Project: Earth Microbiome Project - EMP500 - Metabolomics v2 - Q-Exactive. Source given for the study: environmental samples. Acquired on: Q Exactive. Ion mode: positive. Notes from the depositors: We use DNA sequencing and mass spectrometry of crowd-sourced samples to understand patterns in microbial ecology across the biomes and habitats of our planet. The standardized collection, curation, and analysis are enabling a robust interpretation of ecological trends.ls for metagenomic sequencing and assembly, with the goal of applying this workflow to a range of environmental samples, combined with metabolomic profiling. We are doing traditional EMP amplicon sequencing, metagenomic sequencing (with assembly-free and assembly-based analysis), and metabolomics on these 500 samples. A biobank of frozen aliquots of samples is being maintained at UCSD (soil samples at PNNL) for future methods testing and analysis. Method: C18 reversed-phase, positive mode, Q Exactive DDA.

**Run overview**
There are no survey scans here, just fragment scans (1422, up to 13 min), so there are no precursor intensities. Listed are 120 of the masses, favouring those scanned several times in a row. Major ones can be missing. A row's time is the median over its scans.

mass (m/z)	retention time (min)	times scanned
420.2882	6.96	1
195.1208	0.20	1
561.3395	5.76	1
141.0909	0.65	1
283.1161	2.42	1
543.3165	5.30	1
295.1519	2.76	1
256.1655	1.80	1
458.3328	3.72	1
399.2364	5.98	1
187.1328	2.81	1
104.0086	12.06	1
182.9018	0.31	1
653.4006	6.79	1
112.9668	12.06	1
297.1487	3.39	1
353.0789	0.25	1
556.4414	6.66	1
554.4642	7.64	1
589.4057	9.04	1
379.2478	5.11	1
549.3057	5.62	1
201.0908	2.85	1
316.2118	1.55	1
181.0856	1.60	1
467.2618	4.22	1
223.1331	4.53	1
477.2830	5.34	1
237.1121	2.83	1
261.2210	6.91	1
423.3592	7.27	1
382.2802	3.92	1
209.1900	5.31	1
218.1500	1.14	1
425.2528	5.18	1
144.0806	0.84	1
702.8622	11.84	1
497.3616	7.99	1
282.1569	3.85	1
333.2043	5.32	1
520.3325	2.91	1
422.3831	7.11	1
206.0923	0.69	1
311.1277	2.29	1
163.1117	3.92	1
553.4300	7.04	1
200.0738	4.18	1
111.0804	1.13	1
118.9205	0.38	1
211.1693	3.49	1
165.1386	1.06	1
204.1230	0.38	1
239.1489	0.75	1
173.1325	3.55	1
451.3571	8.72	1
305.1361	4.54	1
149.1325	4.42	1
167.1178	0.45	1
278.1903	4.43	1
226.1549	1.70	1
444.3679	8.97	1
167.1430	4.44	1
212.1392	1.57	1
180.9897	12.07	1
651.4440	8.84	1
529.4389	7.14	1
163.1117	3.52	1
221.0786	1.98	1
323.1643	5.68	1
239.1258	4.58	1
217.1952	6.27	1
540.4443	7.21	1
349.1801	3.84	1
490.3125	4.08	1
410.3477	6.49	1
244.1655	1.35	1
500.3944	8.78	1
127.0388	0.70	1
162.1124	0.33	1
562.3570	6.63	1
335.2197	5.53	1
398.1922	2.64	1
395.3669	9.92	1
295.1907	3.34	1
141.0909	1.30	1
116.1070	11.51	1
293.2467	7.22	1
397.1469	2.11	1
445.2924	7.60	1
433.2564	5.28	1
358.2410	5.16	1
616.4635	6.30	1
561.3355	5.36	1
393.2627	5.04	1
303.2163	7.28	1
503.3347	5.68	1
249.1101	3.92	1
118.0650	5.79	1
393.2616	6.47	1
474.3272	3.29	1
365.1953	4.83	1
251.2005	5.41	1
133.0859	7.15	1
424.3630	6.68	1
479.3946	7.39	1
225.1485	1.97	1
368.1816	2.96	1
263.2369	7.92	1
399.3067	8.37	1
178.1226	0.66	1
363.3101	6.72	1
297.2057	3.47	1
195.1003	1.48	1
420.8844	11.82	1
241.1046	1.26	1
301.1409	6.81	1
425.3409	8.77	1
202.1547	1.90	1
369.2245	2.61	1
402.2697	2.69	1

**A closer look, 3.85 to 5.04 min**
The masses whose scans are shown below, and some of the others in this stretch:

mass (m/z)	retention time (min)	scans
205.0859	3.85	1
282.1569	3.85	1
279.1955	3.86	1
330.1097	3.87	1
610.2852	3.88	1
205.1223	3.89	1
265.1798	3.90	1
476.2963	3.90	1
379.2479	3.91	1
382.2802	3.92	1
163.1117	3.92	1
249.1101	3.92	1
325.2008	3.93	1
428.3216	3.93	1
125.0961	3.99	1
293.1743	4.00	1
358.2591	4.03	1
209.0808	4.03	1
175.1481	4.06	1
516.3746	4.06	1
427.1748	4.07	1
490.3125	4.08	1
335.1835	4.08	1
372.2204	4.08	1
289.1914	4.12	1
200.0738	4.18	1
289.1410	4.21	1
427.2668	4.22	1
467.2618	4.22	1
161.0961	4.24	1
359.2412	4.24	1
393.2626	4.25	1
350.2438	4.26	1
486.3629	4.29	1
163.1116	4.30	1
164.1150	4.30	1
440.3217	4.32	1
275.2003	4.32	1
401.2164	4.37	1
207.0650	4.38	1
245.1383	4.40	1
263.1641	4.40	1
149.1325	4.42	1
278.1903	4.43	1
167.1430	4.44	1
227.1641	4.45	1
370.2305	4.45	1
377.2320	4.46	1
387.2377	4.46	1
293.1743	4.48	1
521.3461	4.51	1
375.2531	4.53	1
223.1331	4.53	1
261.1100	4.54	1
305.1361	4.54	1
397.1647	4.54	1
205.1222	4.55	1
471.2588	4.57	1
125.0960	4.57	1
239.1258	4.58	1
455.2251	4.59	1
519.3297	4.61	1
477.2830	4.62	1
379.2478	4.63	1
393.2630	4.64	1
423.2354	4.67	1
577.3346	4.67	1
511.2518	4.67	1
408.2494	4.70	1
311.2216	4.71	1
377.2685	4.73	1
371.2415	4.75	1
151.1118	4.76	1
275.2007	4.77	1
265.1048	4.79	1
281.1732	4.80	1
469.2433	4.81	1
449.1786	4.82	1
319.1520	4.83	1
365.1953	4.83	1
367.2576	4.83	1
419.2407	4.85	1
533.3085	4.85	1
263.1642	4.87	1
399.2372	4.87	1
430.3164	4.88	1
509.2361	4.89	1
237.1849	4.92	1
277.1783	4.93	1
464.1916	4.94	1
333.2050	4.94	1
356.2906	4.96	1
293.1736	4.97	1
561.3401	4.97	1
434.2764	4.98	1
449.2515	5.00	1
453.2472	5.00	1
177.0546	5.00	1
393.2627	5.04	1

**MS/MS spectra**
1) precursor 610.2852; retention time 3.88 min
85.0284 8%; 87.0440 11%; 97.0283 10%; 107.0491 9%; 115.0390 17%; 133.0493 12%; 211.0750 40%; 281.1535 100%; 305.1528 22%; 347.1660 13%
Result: Tentatively Aceroside III, OCC1(O)COC(OCC2OC(OC3CCCCc4ccc(O)c(c4)Oc4ccc(cc4)CC3)C(O)C(O)C2O)C1O or a related isomer (C30H40O12, [M+NH4]+). Estimated probability 0.52.
Ranked candidates for C30H40O12 [M+NH4]+: 34% Aceroside III, OCC1(O)COC(OCC2OC(OC3CCCCc4ccc(O)c(c4)Oc4ccc(cc4)CC3)C(O)C(O)C2O)C1O | 13% OCC1(O)COC(OCC2OC(OC3CCCCc4ccc(O)c(c4)Oc4cccc(c4)CC3)C(O)C(O)C2O)C1O | 53% none of these
Annotated peaks: m/z 85.0284 C4H5O2+ | m/z 87.0440 C4H7O2+ | m/z 97.0283 C5H5O2+ | m/z 107.0491 C7H7O+ | m/z 115.0390 C5H7O3+ | m/z 133.0493 C5H9O4+ | m/z 211.0750 C14H11O2+ | m/z 281.1535 C19H21O2+ | m/z 305.1528 C21H21O2+

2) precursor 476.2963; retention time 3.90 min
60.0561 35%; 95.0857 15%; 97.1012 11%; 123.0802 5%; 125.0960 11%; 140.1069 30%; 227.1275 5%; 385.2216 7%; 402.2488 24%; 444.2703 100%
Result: C22H42N3O8+; most likely C22H41N3O8 as [M+H]+. No structure assigned. Estimated probability 0.91.
Annotated peaks: m/z 95.0857 C7H11+ | m/z 97.1012 C7H13+ | m/z 123.0802 C8H11O+ | m/z 125.0960 C8H13O+ | m/z 140.1069 C8H14NO+ | m/z 227.1275 C12H19O4+ | m/z 385.2216 C20H33O7+ (loss of C2H9N3O) | m/z 402.2488 C20H36NO7+ (loss of C2H6N2O) | m/z 444.2703 C21H38N3O7+ (loss of CH4O)

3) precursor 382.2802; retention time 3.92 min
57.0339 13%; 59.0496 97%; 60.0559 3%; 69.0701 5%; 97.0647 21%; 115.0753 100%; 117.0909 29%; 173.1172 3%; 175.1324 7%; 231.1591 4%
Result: C18H40NO7+; most likely C18H36O7 as [M+NH4]+. No structure assigned. Estimated probability 0.98. Likely class: Organooxygen compounds.
Annotated peaks: m/z 57.0339 C3H5O+ | m/z 59.0496 C3H7O+ | m/z 69.0701 C5H9+ | m/z 97.0647 C6H9O+ | m/z 115.0753 C6H11O2+ | m/z 117.0909 C6H13O2+ | m/z 175.1324 C9H19O3+

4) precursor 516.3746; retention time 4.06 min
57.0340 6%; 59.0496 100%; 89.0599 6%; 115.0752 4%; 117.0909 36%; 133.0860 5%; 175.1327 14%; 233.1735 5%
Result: C24H54NO10+; most likely C24H50O10 as [M+NH4]+. No structure assigned. Estimated probability 0.94. Likely class: Organooxygen compounds.
Ranked candidates for C24H50O10 [M+NH4]+: 10% CC(CO)OCC(C)OCC(C)OCC(C)OCC(C)OCC(C)OCCOCCOCCO (in silico) | 5% CC(O)COC(C)COC(C)COC(C)COC(C)COC(C)COC(C)COC(CO)CO (in silico) | 85% none of these
Annotated peaks: m/z 57.0340 C3H5O+ | m/z 59.0496 C3H7O+ | m/z 89.0599 C4H9O2+ | m/z 117.0909 C6H13O2+ | m/z 133.0860 C6H13O3+ | m/z 175.1327 C9H19O3+

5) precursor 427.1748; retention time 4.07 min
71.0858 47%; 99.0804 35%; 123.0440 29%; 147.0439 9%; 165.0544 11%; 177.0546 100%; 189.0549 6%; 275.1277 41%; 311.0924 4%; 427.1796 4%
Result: Best ion formula, uncertain: C24H27O7+. Estimated probability 0.60.
Annotated peaks: m/z 71.0858 C5H11+ | m/z 99.0804 C6H11O+ | m/z 123.0440 C7H7O2+ | m/z 147.0439 C9H7O2+ | m/z 165.0544 C9H9O3+ | m/z 177.0546 C10H9O3+ | m/z 189.0549 C11H9O3+ | m/z 275.1277 C16H19O4+ | m/z 427.1796 C24H27O7+ (precursor)

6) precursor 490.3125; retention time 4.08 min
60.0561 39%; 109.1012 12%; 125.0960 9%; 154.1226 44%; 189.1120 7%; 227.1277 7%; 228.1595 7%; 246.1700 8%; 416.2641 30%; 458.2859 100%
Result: C23H44N3O8+; most likely C23H43N3O8 as [M+H]+. No structure assigned. Estimated probability 0.93.
Annotated peaks: m/z 109.1012 C8H13+ | m/z 125.0960 C8H13O+ | m/z 154.1226 C9H16NO+ | m/z 189.1120 C9H17O4+ | m/z 227.1277 C12H19O4+ | m/z 228.1595 C12H22NO3+ | m/z 246.1700 C12H24NO4+ | m/z 416.2641 C21H38NO7+ (loss of C2H6N2O) | m/z 458.2859 C22H40N3O7+ (loss of CH4O)

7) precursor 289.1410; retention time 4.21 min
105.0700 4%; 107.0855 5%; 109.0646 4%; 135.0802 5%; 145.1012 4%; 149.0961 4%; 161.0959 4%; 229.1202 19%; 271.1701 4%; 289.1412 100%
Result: C15H22NaO4+; most likely C15H22O4 as [M+Na]+. No structure assigned. Estimated probability 0.99.
Annotated peaks: m/z 105.0700 C8H9+ | m/z 107.0855 C8H11+ | m/z 109.0646 C7H9O+ | m/z 135.0802 C9H11O+ | m/z 145.1012 C11H13+ | m/z 149.0961 C10H13O+ | m/z 161.0959 C11H13O+ | m/z 229.1202 C13H18NaO2+ (loss of C2H4O2) | m/z 289.1412 C15H22NaO4+ (precursor)

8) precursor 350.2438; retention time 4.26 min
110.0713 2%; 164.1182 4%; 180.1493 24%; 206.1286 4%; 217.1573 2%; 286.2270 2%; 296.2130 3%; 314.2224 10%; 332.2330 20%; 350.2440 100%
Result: C19H32N3O3+; most likely C19H31N3O3 as [M+H]+. No structure assigned. Estimated probability 0.92.
Annotated peaks: m/z 110.0713 C5H8N3+ | m/z 164.1182 C9H14N3+ | m/z 180.1493 C10H18N3+ | m/z 206.1286 C11H16N3O+ | m/z 286.2270 C18H28N3+ (loss of CH2O2 + H2O) | m/z 296.2130 C19H26N3+ (loss of 3 H2O) | m/z 314.2224 C19H28N3O+ (loss of 2 H2O) | m/z 332.2330 C19H30N3O2+ (loss of H2O) | m/z 350.2440 C19H32N3O3+ (precursor)

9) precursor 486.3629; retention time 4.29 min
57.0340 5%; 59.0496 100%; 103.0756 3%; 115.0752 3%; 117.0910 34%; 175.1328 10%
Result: C23H52NO9+; most likely C23H48O9 as [M+NH4]+. No structure assigned. Estimated probability 0.93. Likely class: Organooxygen compounds.
Ranked candidates for C23H48O9 [M+NH4]+: 9% CC(O)COC(C)COC(C)COC(C)COC(C)COC(C)COC(C)COCCO (in silico) | 3% CC(CO)OCC(C)OCC(C)OCC(C)OCC(C)OCC(C)OCC(C)OCCO (in silico) | 88% none of these
Annotated peaks: m/z 57.0340 C3H5O+ | m/z 59.0496 C3H7O+ | m/z 117.0910 C6H13O2+ | m/z 175.1328 C9H19O3+

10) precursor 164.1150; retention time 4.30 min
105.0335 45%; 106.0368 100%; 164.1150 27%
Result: Composition C11H15O+; not identified further. The selected precursor is its M+1 isotope peak.

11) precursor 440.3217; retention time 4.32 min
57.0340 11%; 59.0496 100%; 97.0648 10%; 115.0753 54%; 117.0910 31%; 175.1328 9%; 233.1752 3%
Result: C21H46NO8+; most likely C21H42O8 as [M+NH4]+. No structure assigned. Estimated probability 1.00. Likely class: Organooxygen compounds.
Ranked candidates for C21H42O8 [M+NH4]+: 10% CC(O)COC(C)COC(C)COC(C)COC(C)COC(C)COCC1CO1 (in silico) | 3% CC(=O)COC(C)COC(C)COC(C)COC(C)COC(C)COC(C)CO (in silico) | 87% none of these
Annotated peaks: m/z 57.0340 C3H5O+ | m/z 59.0496 C3H7O+ | m/z 97.0648 C6H9O+ | m/z 115.0753 C6H11O2+ | m/z 117.0910 C6H13O2+ | m/z 175.1328 C9H19O3+

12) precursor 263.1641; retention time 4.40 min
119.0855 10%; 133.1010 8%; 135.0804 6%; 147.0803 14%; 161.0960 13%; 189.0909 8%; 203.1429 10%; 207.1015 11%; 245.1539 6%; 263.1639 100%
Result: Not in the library, but it fragments like Terrecyclic Acid (C=C1C(=O)CC2C3CCC(C(=O)O)C12CC3(C)C) offset by +14.0157 = +CH2. (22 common, 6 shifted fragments) So [M+H]+ of C16H22O3. Treat the relationship as a lead only.
Annotated peaks: m/z 119.0855 C9H11+ | m/z 133.1010 C10H13+ | m/z 147.0803 C10H11O+ | m/z 161.0960 C11H13O+ | m/z 189.0909 C12H13O2+ (loss of C4H10O) | m/z 203.1429 C14H19O+ (loss of C2H4O2) | m/z 207.1015 C12H15O3+ (loss of C4H8) | m/z 245.1539 C16H21O2+ (loss of H2O) | m/z 263.1639 C16H23O3+ (precursor)

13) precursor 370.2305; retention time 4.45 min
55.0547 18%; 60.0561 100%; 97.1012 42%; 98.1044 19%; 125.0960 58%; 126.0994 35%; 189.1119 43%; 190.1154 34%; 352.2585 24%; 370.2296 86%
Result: Best ion formula, uncertain: C20H33O6+. The selected precursor is its M+1 isotope peak. Estimated probability 0.77.

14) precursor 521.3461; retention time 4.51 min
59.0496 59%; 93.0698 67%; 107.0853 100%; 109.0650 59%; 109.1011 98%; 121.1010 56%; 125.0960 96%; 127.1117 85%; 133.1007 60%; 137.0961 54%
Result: Composition C30H49O7+; not identified further. This ion alone may not settle the call. Estimated probability 0.97.
Annotated peaks: m/z 59.0496 C3H7O+ | m/z 93.0698 C7H9+ | m/z 107.0853 C8H11+ | m/z 109.0650 C7H9O+ | m/z 109.1011 C8H13+ | m/z 121.1010 C9H13+ | m/z 125.0960 C8H13O+ | m/z 127.1117 C8H15O+ | m/z 133.1007 C10H13+ | m/z 137.0961 C9H13O+

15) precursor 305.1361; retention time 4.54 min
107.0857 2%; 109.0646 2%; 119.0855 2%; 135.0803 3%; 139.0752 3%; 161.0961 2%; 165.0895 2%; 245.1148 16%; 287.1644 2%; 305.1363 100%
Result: C15H22NaO5+; most likely C15H22O5 as [M+Na]+. No structure assigned. Estimated probability 0.95.
Annotated peaks: m/z 107.0857 C8H11+ | m/z 109.0646 C7H9O+ | m/z 119.0855 C9H11+ | m/z 135.0803 C9H11O+ | m/z 139.0752 C8H11O2+ | m/z 161.0961 C11H13O+ | m/z 165.0895 C8H14NaO2+ | m/z 245.1148 C13H18NaO3+ (loss of C2H4O2) | m/z 305.1363 C15H22NaO5+ (precursor)

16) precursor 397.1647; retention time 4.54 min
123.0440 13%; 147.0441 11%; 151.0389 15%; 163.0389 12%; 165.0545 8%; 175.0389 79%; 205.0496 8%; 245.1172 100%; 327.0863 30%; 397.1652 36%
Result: Best ion formula, uncertain: C23H25O6+. Estimated probability 0.84.
Annotated peaks: m/z 123.0440 C7H7O2+ | m/z 147.0441 C9H7O2+ | m/z 151.0389 C8H7O3+ | m/z 163.0389 C9H7O3+ | m/z 165.0545 C9H9O3+ | m/z 175.0389 C10H7O3+ | m/z 205.0496 C11H9O4+ | m/z 245.1172 C15H17O3+ | m/z 327.0863 C18H15O6+ (loss of C5H10) | m/z 397.1652 C23H25O6+ (precursor)

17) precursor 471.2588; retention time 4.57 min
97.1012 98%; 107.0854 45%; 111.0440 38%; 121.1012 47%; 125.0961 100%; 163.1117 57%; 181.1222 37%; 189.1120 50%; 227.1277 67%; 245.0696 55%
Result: Composition C24H39O9+; not identified further. Estimated probability 0.96.
Annotated peaks: m/z 97.1012 C7H13+ | m/z 107.0854 C8H11+ | m/z 111.0440 C6H7O2+ | m/z 121.1012 C9H13+ | m/z 125.0961 C8H13O+ | m/z 163.1117 C11H15O+ | m/z 181.1222 C11H17O2+ | m/z 189.1120 C9H17O4+ | m/z 227.1277 C12H19O4+

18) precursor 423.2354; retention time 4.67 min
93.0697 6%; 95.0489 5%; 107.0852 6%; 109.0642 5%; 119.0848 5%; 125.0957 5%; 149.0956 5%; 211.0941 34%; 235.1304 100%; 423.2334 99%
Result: C21H36NaO7+; most likely C21H36O7 as [M+Na]+. No structure assigned. Estimated probability 0.90.
Annotated peaks: m/z 93.0697 C7H9+ | m/z 95.0489 C6H7O+ | m/z 107.0852 C8H11+ | m/z 109.0642 C7H9O+ | m/z 119.0848 C9H11+ | m/z 125.0957 C8H13O+ | m/z 149.0956 C10H13O+ | m/z 211.0941 C9H16NaO4+ | m/z 235.1304 C12H20NaO3+ | m/z 423.2334 C21H36NaO7+ (precursor)

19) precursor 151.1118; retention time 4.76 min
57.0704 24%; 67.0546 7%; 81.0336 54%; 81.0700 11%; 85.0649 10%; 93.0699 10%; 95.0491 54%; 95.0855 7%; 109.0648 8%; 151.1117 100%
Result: Tentatively (5-pentylfuran-2-yl)methanol, CCCCCc1ccc(CO)o1 or a related isomer (C10H16O2, [M+H-H2O]+). Estimated probability 0.51.
Ranked candidates for C10H16O2 [M+H-H2O]+: 31% (5-pentylfuran-2-yl)methanol, CCCCCc1ccc(CO)o1 | 69% none of these
Annotated peaks: m/z 57.0704 C4H9+ (loss of C6H6O) | m/z 67.0546 C5H7+ (loss of C5H8O) | m/z 81.0336 C5H5O+ (loss of C5H10) | m/z 81.0700 C6H9+ (loss of C4H6O) | m/z 85.0649 C5H9O+ (loss of C5H6) | m/z 93.0699 C7H9+ (loss of C3H6O) | m/z 95.0491 C6H7O+ (loss of C4H8) | m/z 95.0855 C7H11+ (loss of C3H4O) | m/z 109.0648 C7H9O+ (loss of C3H6) | m/z 151.1117 C10H15O+ (precursor)

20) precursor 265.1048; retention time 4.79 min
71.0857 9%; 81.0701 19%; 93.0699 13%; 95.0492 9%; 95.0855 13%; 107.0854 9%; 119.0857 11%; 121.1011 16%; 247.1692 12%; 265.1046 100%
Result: C12H18NaO5+; most likely C12H18O5 as [M+Na]+. No structure assigned. Estimated probability 0.89.
Annotated peaks: m/z 71.0857 C5H11+ | m/z 81.0701 C6H9+ | m/z 93.0699 C7H9+ | m/z 95.0492 C6H7O+ | m/z 95.0855 C7H11+ | m/z 107.0854 C8H11+ | m/z 119.0857 C9H11+ | m/z 121.1011 C9H13+ | m/z 265.1046 C12H18NaO5+ (precursor)

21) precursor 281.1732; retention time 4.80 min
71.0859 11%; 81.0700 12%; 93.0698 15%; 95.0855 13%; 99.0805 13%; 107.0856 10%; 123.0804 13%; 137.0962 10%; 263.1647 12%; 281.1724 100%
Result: C14H26NaO4+; most likely C14H26O4 as [M+Na]+. No structure assigned. This scan alone may not settle the call. Estimated probability 0.70.
Ranked candidates for C14H26O4 [M+Na]+: 14% Tetradecanedioic acid, O=C(O)CCCCCCCCCCCCC(=O)O | 86% none of these
Annotated peaks: m/z 71.0859 C5H11+ | m/z 81.0700 C6H9+ | m/z 93.0698 C7H9+ | m/z 95.0855 C7H11+ | m/z 99.0805 C6H11O+ | m/z 107.0856 C8H11+ | m/z 123.0804 C8H11O+ | m/z 137.0962 C9H13O+ | m/z 281.1724 C14H26NaO4+ (precursor)

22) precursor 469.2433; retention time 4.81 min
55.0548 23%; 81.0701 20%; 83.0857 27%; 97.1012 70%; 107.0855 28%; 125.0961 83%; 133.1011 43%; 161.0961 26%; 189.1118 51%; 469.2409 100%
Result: Best ion formula, uncertain: C24H37O9+. Estimated probability 0.57.
Annotated peaks: m/z 55.0548 C4H7+ | m/z 81.0701 C6H9+ | m/z 83.0857 C6H11+ | m/z 97.1012 C7H13+ | m/z 107.0855 C8H11+ | m/z 125.0961 C8H13O+ | m/z 133.1011 C10H13+ | m/z 161.0961 C11H13O+ | m/z 189.1118 C9H17O4+ | m/z 469.2409 C24H37O9+ (precursor)

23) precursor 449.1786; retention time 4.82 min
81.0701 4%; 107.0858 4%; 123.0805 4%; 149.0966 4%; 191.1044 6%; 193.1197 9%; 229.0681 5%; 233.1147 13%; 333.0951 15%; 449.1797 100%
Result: Best ion formula, uncertain: C21H30NaO9+. Estimated probability 0.63.
Annotated peaks: m/z 81.0701 C6H9+ | m/z 107.0858 C8H11+ | m/z 123.0805 C8H11O+ | m/z 149.0966 C10H13O+ | m/z 191.1044 C10H16NaO2+ | m/z 193.1197 C10H18NaO2+ | m/z 229.0681 C8H14NaO6+ | m/z 233.1147 C12H18NaO3+ | m/z 333.0951 C15H18NaO7+ | m/z 449.1797 C21H30NaO9+ (precursor)

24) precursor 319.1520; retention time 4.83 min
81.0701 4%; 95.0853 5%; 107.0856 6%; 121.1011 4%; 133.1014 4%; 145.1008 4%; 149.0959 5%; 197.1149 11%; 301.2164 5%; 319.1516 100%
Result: Best ion formula, uncertain: C16H24NaO5+. Estimated probability 0.59.
Annotated peaks: m/z 81.0701 C6H9+ | m/z 95.0853 C7H11+ | m/z 107.0856 C8H11+ | m/z 121.1011 C9H13+ | m/z 133.1014 C10H13+ | m/z 145.1008 C11H13+ | m/z 149.0959 C10H13O+ | m/z 197.1149 C9H18NaO3+ | m/z 319.1516 C16H24NaO5+ (precursor)

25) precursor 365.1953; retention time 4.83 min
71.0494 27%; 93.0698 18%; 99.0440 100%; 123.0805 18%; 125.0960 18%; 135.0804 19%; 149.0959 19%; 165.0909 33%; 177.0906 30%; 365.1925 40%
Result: Composition C20H29O6+; not identified further. This ion alone may not settle the call. Estimated probability 0.92.
Annotated peaks: m/z 71.0494 C4H7O+ | m/z 93.0698 C7H9+ | m/z 99.0440 C5H7O2+ | m/z 123.0805 C8H11O+ | m/z 125.0960 C8H13O+ | m/z 135.0804 C9H11O+ | m/z 149.0959 C10H13O+ | m/z 165.0909 C10H13O2+ | m/z 177.0906 C11H13O2+ | m/z 365.1925 C20H29O6+ (precursor)

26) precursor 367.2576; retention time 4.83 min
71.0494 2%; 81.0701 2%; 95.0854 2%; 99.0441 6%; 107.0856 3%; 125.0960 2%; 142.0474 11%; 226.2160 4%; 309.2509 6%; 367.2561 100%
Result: Tentatively CCCCCCCCCCCC(=O)NCCN(CCO)CC(=O)O or a related isomer (C18H36N2O4, [M+Na]+). Estimated probability 0.57.
Annotated peaks: m/z 71.0494 C4H7O+ | m/z 81.0701 C6H9+ | m/z 95.0854 C7H11+ | m/z 99.0441 C5H7O2+ | m/z 107.0856 C8H11+ | m/z 125.0960 C8H13O+ | m/z 142.0474 C4H9NNaO3+ | m/z 226.2160 C14H28NO+ | m/z 309.2509 C16H34N2NaO2+ (loss of C2H2O2) | m/z 367.2561 C18H36N2NaO4+ (precursor)

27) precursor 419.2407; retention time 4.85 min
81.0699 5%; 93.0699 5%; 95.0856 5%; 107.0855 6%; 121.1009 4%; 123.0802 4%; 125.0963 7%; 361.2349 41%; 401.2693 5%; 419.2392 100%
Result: C22H36NaO6+; most likely C22H36O6 as [M+Na]+. No structure assigned. Estimated probability 0.79.
Ranked candidates for C22H36O6 [M+Na]+: 7% 10-Hydroxy-18-methoxybetaenone, CCC(C)C1C(C)(O)C(=O)C2(O)CC(C)(O)CC(C)C2C1(C)C(=O)C=COC | 6% CCC1OC(=O)C(C)C(O)C(C)C2OC3(OC1(C)C=C3C)C(C)CC2(C)OC | 87% none of these
Annotated peaks: m/z 81.0699 C6H9+ | m/z 93.0699 C7H9+ | m/z 95.0856 C7H11+ | m/z 107.0855 C8H11+ | m/z 121.1009 C9H13+ | m/z 123.0802 C8H11O+ | m/z 125.0963 C8H13O+ | m/z 361.2349 C20H34NaO4+ (loss of C2H2O2) | m/z 419.2392 C22H36NaO6+ (precursor)

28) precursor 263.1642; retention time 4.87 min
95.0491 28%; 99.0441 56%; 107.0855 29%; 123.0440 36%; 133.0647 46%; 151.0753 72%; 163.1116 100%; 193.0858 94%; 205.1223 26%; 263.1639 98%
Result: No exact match. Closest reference: 4,4a-Dimethyl-6-prop-1-en-2-yl-1,3,4,5,6,7-hexahydronaphthalen-2-one, C=C(C)C1CC=C2CC(=O)CC(C)C2(C)C1 ([M+H]+ 219.1743), shifted by +43.9898 (+CO2). (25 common, 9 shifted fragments) Formula C16H22O3, [M+H]+. The formula is firmer than the structure.
Annotated peaks: m/z 95.0491 C6H7O+ | m/z 99.0441 C5H7O2+ | m/z 107.0855 C8H11+ | m/z 123.0440 C7H7O2+ | m/z 151.0753 C9H11O2+ | m/z 163.1116 C11H15O+ | m/z 193.0858 C11H13O3+ (loss of C5H10) | m/z 205.1223 C13H17O2+ (loss of C3H6O) | m/z 263.1639 C16H23O3+ (precursor)

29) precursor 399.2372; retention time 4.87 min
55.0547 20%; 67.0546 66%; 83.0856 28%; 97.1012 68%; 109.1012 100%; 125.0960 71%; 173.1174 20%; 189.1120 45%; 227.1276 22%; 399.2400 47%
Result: C21H35O7+; most likely C21H34O7 as [M+H]+. No structure assigned. Estimated probability 0.72.
Annotated peaks: m/z 55.0547 C4H7+ | m/z 67.0546 C5H7+ | m/z 83.0856 C6H11+ | m/z 97.1012 C7H13+ | m/z 109.1012 C8H13+ | m/z 125.0960 C8H13O+ | m/z 173.1174 C9H17O3+ | m/z 189.1120 C9H17O4+ | m/z 227.1276 C12H19O4+ | m/z 399.2400 C21H35O7+ (precursor)

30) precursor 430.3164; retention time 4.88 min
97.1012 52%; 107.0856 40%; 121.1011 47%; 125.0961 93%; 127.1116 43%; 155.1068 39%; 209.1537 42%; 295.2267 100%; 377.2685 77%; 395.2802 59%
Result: C23H44NO6+; most likely C23H40O6 as [M+NH4]+. No structure assigned. Estimated probability 0.86.
Annotated peaks: m/z 97.1012 C7H13+ | m/z 107.0856 C8H11+ | m/z 121.1011 C9H13+ | m/z 125.0961 C8H13O+ | m/z 127.1116 C8H15O+ | m/z 155.1068 C9H15O2+ | m/z 209.1537 C13H21O2+ | m/z 295.2267 C18H31O3+ | m/z 377.2685 C23H37O4+ (loss of 2 H2O + NH3) | m/z 395.2802 C23H39O5+ (loss of H2O + NH3)

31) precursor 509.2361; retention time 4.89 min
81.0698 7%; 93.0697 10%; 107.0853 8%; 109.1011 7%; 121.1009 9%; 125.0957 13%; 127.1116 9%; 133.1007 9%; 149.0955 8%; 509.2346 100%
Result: By mass alone: 133.1007 C10H13+, 127.1116 C8H15O+, 125.0957 C8H13O+, 121.1009 C9H13+, 109.1011 C8H13+, 107.0853 C8H11+, 93.0697 C7H9+, 81.0698 C6H9+. Tentative formulas, best first: C24H38NaO10+ 0.19; C21H42KO11+ 0.14. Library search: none.

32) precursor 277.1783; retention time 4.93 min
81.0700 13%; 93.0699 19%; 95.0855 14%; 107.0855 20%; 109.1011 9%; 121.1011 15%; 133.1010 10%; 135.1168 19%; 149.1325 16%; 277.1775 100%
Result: By mass alone: 149.1325 C11H17+, 135.1168 C10H15+, 133.1010 C10H13+, 121.1011 C9H13+, 109.1011 C8H13+, 107.0855 C8H11+, 95.0855 C7H11+, 93.0699 C7H9+, 81.0700 C6H9+. No formula scored well. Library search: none.

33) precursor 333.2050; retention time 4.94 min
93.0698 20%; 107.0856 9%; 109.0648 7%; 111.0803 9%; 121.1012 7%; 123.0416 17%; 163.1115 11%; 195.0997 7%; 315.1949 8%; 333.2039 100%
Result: Best ion formula, uncertain: C18H30NaO4+. Estimated probability 0.59.
Annotated peaks: m/z 93.0698 C7H9+ | m/z 107.0856 C8H11+ | m/z 109.0648 C7H9O+ | m/z 111.0803 C7H11O+ | m/z 121.1012 C9H13+ | m/z 123.0416 C5H8NaO2+ | m/z 163.1115 C11H15O+ | m/z 195.0997 C9H16NaO3+ | m/z 333.2039 C18H30NaO4+ (precursor)

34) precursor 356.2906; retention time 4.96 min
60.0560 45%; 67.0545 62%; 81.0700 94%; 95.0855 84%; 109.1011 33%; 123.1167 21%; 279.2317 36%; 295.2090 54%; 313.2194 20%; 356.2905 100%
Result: C19H38N3O3+; most likely C19H37N3O3 as [M+H]+. No structure assigned. Estimated probability 0.77.
Ranked candidates for C19H37N3O3 [M+H]+: 11% NC(N)=NCC(=CC(=O)O)CCCCCCCCCCCCCCO | 89% none of these
Annotated peaks: m/z 67.0545 C5H7+ | m/z 81.0700 C6H9+ | m/z 95.0855 C7H11+ | m/z 109.1011 C8H13+ | m/z 123.1167 C9H15+ | m/z 279.2317 C18H31O2+ (loss of CH7N3O) | m/z 356.2905 C19H38N3O3+ (precursor)

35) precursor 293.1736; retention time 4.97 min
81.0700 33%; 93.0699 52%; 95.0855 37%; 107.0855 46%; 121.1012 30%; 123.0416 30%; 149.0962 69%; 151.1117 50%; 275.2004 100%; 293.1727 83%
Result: By mass alone: 151.1117 C10H15O+, 149.0962 C10H13O+, 121.1012 C9H13+, 107.0855 C8H11+, 95.0855 C7H11+, 93.0699 C7H9+, 81.0700 C6H9+. No formula scored well. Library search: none.

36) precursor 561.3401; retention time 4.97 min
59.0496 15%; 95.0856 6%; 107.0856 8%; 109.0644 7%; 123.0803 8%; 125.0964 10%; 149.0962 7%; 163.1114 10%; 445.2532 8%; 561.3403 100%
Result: By mass alone: 163.1114 C11H15O+, 149.0962 C10H13O+, 125.0964 C8H13O+, 123.0803 C8H11O+, 109.0644 C7H9O+, 107.0856 C8H11+, 95.0856 C7H11+, 59.0496 C3H7O+. Tentative formulas, best first: C30H50NaO8+ 0.38. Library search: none. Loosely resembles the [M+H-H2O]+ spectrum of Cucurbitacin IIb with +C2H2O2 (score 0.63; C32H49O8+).

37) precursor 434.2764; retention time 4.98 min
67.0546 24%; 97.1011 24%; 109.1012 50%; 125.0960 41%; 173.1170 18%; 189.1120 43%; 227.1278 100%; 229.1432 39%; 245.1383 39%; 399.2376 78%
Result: C21H40NO8+; most likely C21H36O8 as [M+NH4]+. No structure assigned. Estimated probability 0.96.
Annotated peaks: m/z 67.0546 C5H7+ | m/z 97.1011 C7H13+ | m/z 109.1012 C8H13+ | m/z 125.0960 C8H13O+ | m/z 173.1170 C9H17O3+ | m/z 189.1120 C9H17O4+ | m/z 227.1278 C12H19O4+ | m/z 229.1432 C12H21O4+ | m/z 245.1383 C12H21O5+ | m/z 399.2376 C21H35O7+ (loss of H2O + NH3)

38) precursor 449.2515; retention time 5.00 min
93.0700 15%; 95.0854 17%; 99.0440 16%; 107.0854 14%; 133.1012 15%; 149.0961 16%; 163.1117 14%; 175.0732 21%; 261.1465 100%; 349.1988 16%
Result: By mass alone: 163.1117 C11H15O+, 149.0961 C10H13O+, 133.1012 C10H13+, 107.0854 C8H11+, 99.0440 C5H7O2+, 95.0854 C7H11+, 93.0700 C7H9+. No formula scored well. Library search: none.

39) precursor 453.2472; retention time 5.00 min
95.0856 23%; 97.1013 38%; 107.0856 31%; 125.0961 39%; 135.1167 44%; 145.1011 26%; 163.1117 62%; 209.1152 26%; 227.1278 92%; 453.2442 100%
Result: Possibly a dimer of the ion at 227.1278. By mass alone: 163.1117 C11H15O+, 145.1011 C11H13+, 135.1167 C10H15+, 125.0961 C8H13O+, 107.0856 C8H11+, 97.1013 C7H13+, 95.0856 C7H11+. Tentative formulas, best first: C24H37O8+ 0.27. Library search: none.

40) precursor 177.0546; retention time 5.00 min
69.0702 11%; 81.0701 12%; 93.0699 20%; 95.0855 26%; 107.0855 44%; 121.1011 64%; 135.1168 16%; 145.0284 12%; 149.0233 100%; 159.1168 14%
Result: Composition C10H9O3+; not identified further.

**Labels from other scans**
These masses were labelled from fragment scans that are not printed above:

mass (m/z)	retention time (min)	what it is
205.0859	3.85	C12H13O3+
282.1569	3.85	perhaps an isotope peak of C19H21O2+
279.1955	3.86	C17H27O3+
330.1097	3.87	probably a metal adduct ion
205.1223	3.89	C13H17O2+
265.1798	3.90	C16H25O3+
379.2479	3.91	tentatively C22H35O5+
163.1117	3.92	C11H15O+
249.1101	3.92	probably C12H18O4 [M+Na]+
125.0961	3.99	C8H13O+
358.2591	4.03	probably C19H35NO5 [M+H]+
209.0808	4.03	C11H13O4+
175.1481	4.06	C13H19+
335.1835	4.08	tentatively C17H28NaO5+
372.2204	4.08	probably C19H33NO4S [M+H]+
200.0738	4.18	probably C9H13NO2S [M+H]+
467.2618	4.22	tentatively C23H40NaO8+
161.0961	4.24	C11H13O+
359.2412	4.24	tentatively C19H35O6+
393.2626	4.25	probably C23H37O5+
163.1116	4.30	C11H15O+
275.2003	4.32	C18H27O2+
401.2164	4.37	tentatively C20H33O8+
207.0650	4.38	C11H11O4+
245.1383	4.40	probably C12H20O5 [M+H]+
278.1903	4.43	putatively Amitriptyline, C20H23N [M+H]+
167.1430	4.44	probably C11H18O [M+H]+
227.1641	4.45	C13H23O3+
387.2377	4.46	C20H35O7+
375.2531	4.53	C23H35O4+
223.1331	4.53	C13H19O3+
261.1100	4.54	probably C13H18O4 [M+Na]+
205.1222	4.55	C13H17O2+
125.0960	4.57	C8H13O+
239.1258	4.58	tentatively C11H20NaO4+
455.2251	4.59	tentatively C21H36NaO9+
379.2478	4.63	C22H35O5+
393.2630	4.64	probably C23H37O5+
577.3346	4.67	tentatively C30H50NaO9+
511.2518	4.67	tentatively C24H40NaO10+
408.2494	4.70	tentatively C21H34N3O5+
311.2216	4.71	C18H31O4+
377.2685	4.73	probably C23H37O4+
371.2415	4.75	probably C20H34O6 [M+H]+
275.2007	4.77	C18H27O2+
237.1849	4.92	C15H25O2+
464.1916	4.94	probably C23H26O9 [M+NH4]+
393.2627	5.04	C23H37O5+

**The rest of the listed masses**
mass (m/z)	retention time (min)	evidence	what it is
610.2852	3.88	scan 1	tentatively Aceroside III or an isomer, C30H40O12 [M+NH4]+
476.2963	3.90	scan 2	probably C22H41N3O8 [M+H]+
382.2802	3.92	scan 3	probably C18H36O7 [M+NH4]+
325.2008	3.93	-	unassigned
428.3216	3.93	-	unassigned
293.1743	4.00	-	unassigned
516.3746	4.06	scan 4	probably C24H50O10 [M+NH4]+
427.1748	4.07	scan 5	tentatively C24H27O7+
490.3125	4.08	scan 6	probably C23H43N3O8 [M+H]+
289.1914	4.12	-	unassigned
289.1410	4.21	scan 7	probably C15H22O4 [M+Na]+
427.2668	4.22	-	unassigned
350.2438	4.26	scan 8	probably C19H31N3O3 [M+H]+
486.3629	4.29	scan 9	probably C23H48O9 [M+NH4]+
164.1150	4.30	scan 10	perhaps an isotope peak of C11H15O+
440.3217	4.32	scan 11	probably C21H42O8 [M+NH4]+
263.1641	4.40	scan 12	probably C16H22O3 [M+H]+
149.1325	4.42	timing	probably [M+H-H2O]+ of the molecule that gives 167.1430 (C11H18O)
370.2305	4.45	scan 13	perhaps an isotope peak of C20H33O6+
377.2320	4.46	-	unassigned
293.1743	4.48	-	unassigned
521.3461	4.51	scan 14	probably C30H49O7+
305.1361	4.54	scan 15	probably C15H22O5 [M+Na]+
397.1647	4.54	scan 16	tentatively C23H25O6+
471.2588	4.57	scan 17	C24H39O9+
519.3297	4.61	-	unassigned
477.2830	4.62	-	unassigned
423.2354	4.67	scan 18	probably C21H36O7 [M+Na]+
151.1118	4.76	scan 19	tentatively (5-pentylfuran-2-yl)methanol or an isomer, C10H16O2 [M+H-H2O]+
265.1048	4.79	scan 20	probably C12H18O5 [M+Na]+
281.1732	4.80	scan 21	probably C14H26O4 [M+Na]+
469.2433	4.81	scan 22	tentatively C24H37O9+
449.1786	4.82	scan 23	tentatively C21H30NaO9+
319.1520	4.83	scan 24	tentatively C16H24NaO5+
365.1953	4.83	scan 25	probably C20H29O6+
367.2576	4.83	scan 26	tentatively CCCCCCCCCCCC(=O)NCCN(CCO)CC(=O)O or an isomer, C18H36N2O4 [M+Na]+, usually a lab contaminant
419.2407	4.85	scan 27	probably C22H36O6 [M+Na]+
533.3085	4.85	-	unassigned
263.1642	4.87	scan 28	probably C16H22O3 [M+H]+
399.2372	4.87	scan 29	probably C21H34O7 [M+H]+
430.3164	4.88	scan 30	probably C23H40O6 [M+NH4]+
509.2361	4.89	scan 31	unassigned
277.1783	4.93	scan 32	unassigned
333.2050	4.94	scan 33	tentatively C18H30NaO4+
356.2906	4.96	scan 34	probably C19H37N3O3 [M+H]+
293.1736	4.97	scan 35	unassigned
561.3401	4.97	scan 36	unassigned
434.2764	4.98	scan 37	probably C21H36O8 [M+NH4]+
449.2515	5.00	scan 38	unassigned
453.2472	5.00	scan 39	unassigned
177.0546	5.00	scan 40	probably C10H9O3+

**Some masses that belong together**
- At 4.44 min, 2 masses probably come from one molecule, C11H18O: 167.1430 [M+H]+ and 149.1325 [M+H-H2O]+.